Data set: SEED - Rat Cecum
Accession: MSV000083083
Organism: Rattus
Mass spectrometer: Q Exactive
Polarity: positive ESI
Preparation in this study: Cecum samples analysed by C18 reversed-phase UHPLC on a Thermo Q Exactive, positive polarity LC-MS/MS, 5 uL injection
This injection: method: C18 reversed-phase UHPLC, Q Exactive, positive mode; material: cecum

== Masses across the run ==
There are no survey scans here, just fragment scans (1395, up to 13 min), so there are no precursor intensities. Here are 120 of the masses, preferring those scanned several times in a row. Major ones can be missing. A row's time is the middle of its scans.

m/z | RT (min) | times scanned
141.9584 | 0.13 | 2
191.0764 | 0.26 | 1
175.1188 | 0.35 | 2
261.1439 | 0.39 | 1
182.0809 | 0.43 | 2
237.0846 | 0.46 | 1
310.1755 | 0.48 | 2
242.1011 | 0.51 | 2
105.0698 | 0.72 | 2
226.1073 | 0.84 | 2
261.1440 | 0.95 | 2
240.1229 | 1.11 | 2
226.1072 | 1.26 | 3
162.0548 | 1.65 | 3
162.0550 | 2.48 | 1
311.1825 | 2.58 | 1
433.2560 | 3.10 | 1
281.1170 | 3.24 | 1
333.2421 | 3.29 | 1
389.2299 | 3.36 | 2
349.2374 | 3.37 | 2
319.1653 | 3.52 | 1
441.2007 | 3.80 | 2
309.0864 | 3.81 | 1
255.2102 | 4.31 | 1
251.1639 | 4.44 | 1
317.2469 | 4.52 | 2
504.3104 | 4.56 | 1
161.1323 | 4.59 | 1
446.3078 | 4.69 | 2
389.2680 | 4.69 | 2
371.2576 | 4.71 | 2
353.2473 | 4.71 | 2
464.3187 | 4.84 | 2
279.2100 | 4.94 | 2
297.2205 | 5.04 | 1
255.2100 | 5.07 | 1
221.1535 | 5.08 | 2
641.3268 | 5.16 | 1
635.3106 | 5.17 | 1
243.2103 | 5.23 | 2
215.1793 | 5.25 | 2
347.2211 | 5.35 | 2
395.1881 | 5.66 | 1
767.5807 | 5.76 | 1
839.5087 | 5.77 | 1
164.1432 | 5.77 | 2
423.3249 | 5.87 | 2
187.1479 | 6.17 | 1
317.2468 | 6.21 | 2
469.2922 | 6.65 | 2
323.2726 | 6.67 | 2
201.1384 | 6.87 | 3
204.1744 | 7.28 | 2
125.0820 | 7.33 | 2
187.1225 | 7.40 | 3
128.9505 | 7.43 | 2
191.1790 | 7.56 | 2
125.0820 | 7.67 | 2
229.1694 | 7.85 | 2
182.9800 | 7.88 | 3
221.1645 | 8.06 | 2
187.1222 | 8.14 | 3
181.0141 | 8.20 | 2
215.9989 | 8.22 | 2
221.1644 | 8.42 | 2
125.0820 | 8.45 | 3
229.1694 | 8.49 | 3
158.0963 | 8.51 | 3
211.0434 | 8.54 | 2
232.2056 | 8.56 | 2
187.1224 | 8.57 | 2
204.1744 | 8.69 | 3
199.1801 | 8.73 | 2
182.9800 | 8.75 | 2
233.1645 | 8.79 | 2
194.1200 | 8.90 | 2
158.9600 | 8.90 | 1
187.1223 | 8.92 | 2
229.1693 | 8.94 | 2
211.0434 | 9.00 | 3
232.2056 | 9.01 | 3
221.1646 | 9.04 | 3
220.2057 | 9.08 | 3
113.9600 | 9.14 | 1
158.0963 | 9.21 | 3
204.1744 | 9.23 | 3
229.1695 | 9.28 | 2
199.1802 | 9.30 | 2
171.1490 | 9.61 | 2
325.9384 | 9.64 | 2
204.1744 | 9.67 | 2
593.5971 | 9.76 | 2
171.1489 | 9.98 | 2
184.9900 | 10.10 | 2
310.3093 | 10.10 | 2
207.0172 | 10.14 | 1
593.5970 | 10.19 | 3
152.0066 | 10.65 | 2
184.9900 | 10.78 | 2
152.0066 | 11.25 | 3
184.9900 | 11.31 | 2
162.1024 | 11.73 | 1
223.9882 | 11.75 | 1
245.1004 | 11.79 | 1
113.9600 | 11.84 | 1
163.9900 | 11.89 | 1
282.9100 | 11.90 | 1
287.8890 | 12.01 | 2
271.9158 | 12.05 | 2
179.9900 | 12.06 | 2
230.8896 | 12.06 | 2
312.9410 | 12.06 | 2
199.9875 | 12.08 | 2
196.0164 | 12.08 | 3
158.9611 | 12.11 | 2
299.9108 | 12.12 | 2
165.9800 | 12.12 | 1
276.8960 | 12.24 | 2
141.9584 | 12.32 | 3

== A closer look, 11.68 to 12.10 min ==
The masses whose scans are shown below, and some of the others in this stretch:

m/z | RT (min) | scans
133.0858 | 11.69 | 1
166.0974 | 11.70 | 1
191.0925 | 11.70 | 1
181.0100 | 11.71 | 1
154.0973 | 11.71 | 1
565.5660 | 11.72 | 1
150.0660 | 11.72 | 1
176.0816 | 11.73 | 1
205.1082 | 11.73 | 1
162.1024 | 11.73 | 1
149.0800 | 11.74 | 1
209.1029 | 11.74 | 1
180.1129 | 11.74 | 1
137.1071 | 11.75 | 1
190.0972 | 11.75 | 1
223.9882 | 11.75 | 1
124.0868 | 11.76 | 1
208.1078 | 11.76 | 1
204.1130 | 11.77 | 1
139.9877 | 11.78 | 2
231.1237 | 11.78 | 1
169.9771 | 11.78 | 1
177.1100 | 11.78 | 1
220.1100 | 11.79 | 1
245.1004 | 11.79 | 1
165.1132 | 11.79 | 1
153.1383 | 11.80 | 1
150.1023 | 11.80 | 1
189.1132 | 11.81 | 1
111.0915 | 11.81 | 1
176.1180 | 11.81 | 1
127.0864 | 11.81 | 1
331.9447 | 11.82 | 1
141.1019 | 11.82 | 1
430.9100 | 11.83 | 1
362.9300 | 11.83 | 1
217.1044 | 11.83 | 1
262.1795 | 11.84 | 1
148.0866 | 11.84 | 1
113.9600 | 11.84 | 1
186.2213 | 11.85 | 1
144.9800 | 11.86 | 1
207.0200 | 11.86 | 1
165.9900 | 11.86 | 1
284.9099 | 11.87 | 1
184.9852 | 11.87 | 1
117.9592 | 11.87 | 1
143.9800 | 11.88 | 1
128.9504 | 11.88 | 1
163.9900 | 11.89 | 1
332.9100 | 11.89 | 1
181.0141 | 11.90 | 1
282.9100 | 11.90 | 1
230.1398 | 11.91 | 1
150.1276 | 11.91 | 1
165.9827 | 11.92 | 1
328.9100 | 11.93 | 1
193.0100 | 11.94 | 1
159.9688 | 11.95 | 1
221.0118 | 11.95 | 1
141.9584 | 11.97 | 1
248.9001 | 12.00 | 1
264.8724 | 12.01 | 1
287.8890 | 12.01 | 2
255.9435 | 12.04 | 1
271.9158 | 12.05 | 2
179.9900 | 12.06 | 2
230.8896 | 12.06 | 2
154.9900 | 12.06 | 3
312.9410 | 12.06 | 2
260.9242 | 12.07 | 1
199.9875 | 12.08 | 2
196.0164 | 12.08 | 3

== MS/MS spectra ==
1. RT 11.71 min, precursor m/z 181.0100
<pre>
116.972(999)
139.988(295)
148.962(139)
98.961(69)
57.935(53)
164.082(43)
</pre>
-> Likely inorganic or metal-containing ion. Confidence 0.80.

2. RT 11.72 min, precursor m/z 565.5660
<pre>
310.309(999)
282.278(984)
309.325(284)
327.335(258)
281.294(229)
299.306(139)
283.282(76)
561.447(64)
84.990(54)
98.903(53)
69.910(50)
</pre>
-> Peaks explained: 310.309 C20H40NO+, 299.306 C18H39N2O+, 282.278 C18H36NO+, 281.294 C18H37N2+. [M+H]+ of C36H72N2O2; probably N-[2-(hexadecanoylamino)ethyl]octadecanamide, CCCCCCCCCCCCCCCCCC(=O)NCCNC(=O)CCCCCCCCCCCCCCC or a near isomer. Confidence 0.73.

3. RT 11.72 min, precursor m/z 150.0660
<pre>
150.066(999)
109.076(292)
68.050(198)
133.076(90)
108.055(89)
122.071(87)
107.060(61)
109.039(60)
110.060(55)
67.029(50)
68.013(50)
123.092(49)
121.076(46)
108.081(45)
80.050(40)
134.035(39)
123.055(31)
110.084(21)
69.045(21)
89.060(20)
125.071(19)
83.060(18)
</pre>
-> Precursor loses HCN to 123.055, CO to 122.071, C2H2O to 108.055, HNCO to 107.060. Fragments: 122.071 C6H8N3+, 108.055 C5H6N3+, 68.050 C4H6N+. Tentative composition C7H8N3O+. Confidence 0.78.

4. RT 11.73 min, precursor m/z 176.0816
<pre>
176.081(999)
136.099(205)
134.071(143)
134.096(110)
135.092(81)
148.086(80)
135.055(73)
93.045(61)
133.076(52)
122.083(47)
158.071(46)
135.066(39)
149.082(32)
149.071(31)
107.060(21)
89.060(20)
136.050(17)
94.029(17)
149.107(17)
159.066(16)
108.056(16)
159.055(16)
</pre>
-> Precursor loses H2O to 158.071, CO to 148.086, C2H2O to 134.071, HNCO to 133.076. Ion formula C9H10N3O+; adduct and structure open. Confidence 0.99.

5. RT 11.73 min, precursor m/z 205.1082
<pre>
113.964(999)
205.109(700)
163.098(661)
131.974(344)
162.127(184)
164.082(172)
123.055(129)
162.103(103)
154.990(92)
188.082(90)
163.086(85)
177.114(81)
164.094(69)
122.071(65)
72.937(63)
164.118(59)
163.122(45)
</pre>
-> Precursor loses C2H2O to 163.098, HNCO to 162.103. Ion formula C10H13N4O+; adduct and structure open. Another ion of the same compound would help confirm this.

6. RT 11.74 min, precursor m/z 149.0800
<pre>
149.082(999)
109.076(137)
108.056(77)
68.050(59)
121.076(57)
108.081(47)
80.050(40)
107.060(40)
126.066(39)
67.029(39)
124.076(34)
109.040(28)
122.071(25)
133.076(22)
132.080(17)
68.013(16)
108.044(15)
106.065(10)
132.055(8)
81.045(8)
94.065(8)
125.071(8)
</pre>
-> Fragments with one fitting formula: 122.071 C6H8N3+, 121.076 C7H9N2+, 80.050 C5H6N+, 68.050 C4H6N+, 67.029 C3H3N2+. No confident formula. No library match.

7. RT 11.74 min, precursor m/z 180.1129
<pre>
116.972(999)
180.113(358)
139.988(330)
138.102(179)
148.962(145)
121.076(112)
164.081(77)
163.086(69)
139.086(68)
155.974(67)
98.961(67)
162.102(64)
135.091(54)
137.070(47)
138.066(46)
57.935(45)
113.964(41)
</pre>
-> Precursor loses C2H2O to 138.102. Tentative composition C9H14N3O+. A better scan would help confirm this. Some main peaks are unassigned, so the spectrum may be mixed.

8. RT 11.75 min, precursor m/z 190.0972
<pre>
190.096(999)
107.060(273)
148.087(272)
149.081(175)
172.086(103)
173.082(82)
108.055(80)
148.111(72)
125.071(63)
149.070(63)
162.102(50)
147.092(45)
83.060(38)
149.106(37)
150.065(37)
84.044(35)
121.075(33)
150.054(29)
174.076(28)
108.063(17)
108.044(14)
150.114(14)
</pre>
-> Precursor loses H2O to 172.086, CO to 162.102, C2H2O to 148.087, HNCO to 147.092. Fragments: 172.086 C10H10N3+, 148.087 C8H10N3+, 108.055 C5H6N3+, 107.060 C6H7N2+. Ion C10H12N3O+, likely [M+H]+ of C10H11N3O; structure open. Confidence 0.78.
Possible structures for C10H11N3O [M+H]+ (probability):
  Cc1cc(C)n2c(=O)cc(C)nc2n1 (in silico), p=0.10
  something else, p=0.90

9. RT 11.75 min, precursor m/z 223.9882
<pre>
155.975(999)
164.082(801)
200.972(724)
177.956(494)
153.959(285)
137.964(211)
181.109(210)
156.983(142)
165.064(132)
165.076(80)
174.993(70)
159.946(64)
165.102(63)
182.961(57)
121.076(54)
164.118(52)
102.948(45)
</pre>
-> Likely inorganic or metal-containing ion. Confidence 0.80.

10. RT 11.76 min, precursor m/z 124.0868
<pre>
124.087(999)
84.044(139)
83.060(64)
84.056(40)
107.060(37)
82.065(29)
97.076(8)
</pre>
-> Precursor loses NH3 to 107.060. Assigned ions: 107.060 C6H7N2+, 84.056 C3H6N3+, 83.060 C4H7N2+. Ion formula C6H10N3+; adduct and structure open. Confidence 1.00.

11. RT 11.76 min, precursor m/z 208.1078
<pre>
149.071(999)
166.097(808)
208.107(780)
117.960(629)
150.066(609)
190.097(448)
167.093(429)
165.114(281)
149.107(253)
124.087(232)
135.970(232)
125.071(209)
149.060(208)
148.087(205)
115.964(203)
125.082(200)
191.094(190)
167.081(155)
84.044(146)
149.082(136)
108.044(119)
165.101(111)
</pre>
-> Precursor loses H2O to 190.097, C2H2O to 166.097, HNCO to 165.101, C2H4O2 to 148.087. Fragment formulas: 190.097 C10H12N3O+, 166.097 C8H12N3O+, 150.066 C7H8N3O+, 149.107 C9H13N2+, 149.071 C8H9N2O+, 124.087 C6H10N3+. Tentative composition C10H14N3O2+. Confidence 0.52.
Possible structures for C10H13N3O2 [M+H]+ (probability):
  N-(3-acetamido-5-aminophenyl)acetamide, CC(=O)Nc1cc(N)cc(NC(C)=O)c1, p=0.10
  N-(3-acetamido-4-aminophenyl)acetamide, CC(=O)Nc1ccc(N)c(NC(C)=O)c1, p=0.05
  N-(4-acetamido-3-aminophenyl)acetamide, CC(=O)Nc1ccc(NC(C)=O)c(N)c1, p=0.03
  something else, p=0.82

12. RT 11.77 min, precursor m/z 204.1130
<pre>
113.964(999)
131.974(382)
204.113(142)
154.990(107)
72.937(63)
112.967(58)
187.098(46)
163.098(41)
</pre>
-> Tentative composition C11H14N3O+. The call may need more than this one scan. Some main peaks are unassigned, so the spectrum may be mixed.

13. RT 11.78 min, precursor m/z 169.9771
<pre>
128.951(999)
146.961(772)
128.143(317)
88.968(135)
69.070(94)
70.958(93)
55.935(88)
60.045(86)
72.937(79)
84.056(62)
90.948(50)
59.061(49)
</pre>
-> Likely inorganic or metal-containing ion. Confidence 0.80.

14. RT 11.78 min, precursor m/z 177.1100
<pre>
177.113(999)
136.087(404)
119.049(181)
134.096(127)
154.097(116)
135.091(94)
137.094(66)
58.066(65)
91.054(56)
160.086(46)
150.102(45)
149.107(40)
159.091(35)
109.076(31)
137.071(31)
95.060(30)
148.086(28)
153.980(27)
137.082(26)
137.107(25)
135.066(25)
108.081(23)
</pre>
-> Fragments with one fitting formula: 109.076 C6H9N2+, 108.081 C7H10N+, 95.060 C5H7N2+, 58.066 C3H8N+. No confident formula. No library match.

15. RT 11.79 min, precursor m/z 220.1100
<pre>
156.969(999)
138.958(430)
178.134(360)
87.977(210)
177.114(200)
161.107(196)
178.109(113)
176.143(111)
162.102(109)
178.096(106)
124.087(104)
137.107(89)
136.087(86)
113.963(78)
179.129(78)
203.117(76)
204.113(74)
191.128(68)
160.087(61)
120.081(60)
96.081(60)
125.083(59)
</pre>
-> Tentative composition C14H15NNa+. Another ion of the same compound would help confirm this. Some main peaks are unassigned, so the spectrum may be mixed.

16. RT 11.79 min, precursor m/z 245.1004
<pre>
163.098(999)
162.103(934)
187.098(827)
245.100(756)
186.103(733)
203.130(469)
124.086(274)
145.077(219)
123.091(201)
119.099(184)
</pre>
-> Tentative composition C10H14N4NaO2+. Another ion of the same compound would help confirm this. Confidence 0.86.

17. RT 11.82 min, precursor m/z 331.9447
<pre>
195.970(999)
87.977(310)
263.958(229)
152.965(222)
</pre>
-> Likely inorganic or metal-containing ion. Confidence 0.80.

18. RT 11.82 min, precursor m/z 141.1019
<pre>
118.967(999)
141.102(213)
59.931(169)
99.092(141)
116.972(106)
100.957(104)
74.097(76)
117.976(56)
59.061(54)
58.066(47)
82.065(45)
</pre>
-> Precursor loses C2H2O to 99.092. Tentative composition C7H13N2O+. Another ion of the same compound would help confirm this. Some main peaks are unassigned, so the spectrum may be mixed.

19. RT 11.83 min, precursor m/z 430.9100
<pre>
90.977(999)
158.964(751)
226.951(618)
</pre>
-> Likely salt cluster ion. Confidence 0.80.

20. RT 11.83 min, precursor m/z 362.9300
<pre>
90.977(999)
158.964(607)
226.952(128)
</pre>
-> Likely salt cluster ion. Confidence 0.97.

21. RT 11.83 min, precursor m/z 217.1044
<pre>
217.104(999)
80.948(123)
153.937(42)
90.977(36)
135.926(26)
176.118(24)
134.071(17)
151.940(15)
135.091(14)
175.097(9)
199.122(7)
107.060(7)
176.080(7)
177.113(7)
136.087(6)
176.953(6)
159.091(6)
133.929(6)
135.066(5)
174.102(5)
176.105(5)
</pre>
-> Likely inorganic or metal-containing ion. A better scan would help confirm this. Confidence 0.78.

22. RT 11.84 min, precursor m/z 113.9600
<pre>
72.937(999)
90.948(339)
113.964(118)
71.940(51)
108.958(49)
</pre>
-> Likely inorganic or metal-containing ion. Confidence 0.80.

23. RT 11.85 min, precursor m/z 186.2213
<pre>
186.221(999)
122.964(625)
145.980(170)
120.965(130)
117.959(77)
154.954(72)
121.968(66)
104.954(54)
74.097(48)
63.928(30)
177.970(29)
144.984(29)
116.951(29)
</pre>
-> Tentative composition C12H28N+.

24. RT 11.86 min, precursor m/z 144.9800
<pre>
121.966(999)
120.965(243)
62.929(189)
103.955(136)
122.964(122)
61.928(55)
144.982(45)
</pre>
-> Likely inorganic or metal-containing ion. Confidence 0.80.

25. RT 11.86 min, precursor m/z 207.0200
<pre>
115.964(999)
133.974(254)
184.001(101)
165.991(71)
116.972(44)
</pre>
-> Likely inorganic or metal-containing ion. A better scan would help confirm this. Confidence 0.78.

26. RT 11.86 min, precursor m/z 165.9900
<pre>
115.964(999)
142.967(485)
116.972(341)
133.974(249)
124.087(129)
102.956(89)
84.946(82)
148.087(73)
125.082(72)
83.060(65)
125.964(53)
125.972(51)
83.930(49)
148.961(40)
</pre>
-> Likely inorganic or metal-containing ion. Confidence 0.80.

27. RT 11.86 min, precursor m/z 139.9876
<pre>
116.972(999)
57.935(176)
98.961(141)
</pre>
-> Reads as nickel adduct ion (NiC4H6N2+). Confidence 0.60.

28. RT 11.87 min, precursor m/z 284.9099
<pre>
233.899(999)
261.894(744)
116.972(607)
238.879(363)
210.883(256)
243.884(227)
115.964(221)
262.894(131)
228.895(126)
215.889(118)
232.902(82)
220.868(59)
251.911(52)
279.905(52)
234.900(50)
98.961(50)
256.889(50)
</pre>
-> Likely inorganic or metal-containing ion. Confidence 0.80.

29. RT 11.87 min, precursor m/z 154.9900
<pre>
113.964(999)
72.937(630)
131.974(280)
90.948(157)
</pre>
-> Likely inorganic or metal-containing ion. Confidence 0.80.

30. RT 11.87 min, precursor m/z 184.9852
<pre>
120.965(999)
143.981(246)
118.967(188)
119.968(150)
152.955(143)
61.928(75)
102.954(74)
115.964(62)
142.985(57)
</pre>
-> Likely inorganic or metal-containing ion. Confidence 0.80.

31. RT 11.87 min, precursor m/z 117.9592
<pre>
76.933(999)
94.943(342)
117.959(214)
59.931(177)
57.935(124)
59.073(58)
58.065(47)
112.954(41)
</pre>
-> Likely inorganic or metal-containing ion. Confidence 0.80.

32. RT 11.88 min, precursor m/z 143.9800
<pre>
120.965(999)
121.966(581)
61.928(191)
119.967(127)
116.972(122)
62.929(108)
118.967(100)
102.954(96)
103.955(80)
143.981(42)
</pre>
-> Likely inorganic or metal-containing ion. Confidence 0.80.

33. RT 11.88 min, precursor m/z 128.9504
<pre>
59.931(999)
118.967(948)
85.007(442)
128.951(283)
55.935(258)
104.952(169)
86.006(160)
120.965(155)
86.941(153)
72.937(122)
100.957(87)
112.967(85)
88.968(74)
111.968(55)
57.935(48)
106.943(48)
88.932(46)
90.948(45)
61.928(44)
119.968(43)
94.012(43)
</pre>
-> Likely inorganic or metal-containing ion. Confidence 0.80.

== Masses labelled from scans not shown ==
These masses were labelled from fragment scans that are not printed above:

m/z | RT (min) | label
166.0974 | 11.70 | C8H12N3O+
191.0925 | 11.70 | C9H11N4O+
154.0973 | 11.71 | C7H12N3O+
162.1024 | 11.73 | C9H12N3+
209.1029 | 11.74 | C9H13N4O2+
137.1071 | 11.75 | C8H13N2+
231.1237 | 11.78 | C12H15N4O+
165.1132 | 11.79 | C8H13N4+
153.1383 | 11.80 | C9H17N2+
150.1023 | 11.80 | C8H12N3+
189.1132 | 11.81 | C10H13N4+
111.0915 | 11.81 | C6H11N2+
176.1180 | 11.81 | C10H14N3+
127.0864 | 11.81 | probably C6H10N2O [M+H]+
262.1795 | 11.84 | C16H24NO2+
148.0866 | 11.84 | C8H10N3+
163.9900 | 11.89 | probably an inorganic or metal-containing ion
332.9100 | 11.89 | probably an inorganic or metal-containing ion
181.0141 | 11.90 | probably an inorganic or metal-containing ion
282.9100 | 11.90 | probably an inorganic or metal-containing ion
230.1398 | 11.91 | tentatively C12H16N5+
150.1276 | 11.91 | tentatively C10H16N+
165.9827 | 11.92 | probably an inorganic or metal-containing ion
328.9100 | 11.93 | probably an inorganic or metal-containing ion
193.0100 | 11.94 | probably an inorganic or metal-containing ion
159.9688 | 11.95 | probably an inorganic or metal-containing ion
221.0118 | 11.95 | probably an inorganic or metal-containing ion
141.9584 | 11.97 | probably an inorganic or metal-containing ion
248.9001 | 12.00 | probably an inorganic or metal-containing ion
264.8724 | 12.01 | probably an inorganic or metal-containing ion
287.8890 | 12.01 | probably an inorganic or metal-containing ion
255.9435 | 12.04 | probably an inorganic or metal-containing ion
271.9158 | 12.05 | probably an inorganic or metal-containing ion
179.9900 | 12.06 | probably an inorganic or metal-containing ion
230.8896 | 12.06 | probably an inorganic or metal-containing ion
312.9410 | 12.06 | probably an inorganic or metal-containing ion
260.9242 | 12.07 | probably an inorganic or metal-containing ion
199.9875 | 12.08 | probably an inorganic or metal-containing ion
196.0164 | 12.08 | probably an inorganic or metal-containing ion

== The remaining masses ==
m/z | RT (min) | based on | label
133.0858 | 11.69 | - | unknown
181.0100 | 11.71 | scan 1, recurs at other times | probably an inorganic or metal-containing ion (perhaps background, or a peak's tail)
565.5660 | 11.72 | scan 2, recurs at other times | likely N-[2-(hexadecanoylamino)ethyl]octadecanamide or an isomer, C36H72N2O2 [M+H]+, usually a lab contaminant (perhaps background, or a peak's tail)
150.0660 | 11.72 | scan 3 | tentatively C7H8N3O+
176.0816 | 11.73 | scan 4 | C9H10N3O+
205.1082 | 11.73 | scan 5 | probably C10H13N4O+
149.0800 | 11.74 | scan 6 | unknown
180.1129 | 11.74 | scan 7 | tentatively C9H14N3O+ (the spectrum may be mixed)
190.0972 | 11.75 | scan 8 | probably C10H11N3O [M+H]+
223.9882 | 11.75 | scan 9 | probably an inorganic or metal-containing ion
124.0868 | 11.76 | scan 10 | C6H10N3+
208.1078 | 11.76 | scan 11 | tentatively C10H14N3O2+
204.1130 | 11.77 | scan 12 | tentatively C11H14N3O+ (the spectrum may be mixed)
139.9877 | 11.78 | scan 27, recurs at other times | probably a nickel adduct ion (perhaps background, or a peak's tail)
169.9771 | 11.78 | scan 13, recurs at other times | probably an inorganic or metal-containing ion (perhaps background, or a peak's tail)
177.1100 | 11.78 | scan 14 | unknown
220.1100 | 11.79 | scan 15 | tentatively C14H15NNa+ (the spectrum may be mixed)
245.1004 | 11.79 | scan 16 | tentatively C10H14N4NaO2+
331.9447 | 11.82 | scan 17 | probably an inorganic or metal-containing ion
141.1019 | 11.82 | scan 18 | tentatively C7H13N2O+ (the spectrum may be mixed)
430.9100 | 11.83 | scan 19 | probably a salt cluster ion
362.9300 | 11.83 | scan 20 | probably a salt cluster ion
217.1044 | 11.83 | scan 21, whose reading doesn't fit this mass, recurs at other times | unknown (perhaps background, or a peak's tail)
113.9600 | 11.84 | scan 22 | probably an inorganic or metal-containing ion
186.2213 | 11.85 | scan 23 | tentatively C12H28N+
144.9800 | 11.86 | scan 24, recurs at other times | probably an inorganic or metal-containing ion (perhaps background, or a peak's tail)
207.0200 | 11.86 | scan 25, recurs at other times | probably an inorganic or metal-containing ion (perhaps background, or a peak's tail)
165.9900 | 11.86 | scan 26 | probably an inorganic or metal-containing ion
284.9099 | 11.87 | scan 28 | probably an inorganic or metal-containing ion
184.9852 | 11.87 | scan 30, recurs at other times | probably an inorganic or metal-containing ion (perhaps background, or a peak's tail)
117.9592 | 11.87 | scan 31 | probably an inorganic or metal-containing ion
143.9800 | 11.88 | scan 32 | probably an inorganic or metal-containing ion
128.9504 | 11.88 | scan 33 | probably an inorganic or metal-containing ion
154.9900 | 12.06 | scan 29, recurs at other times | probably an inorganic or metal-containing ion (perhaps background, or a peak's tail)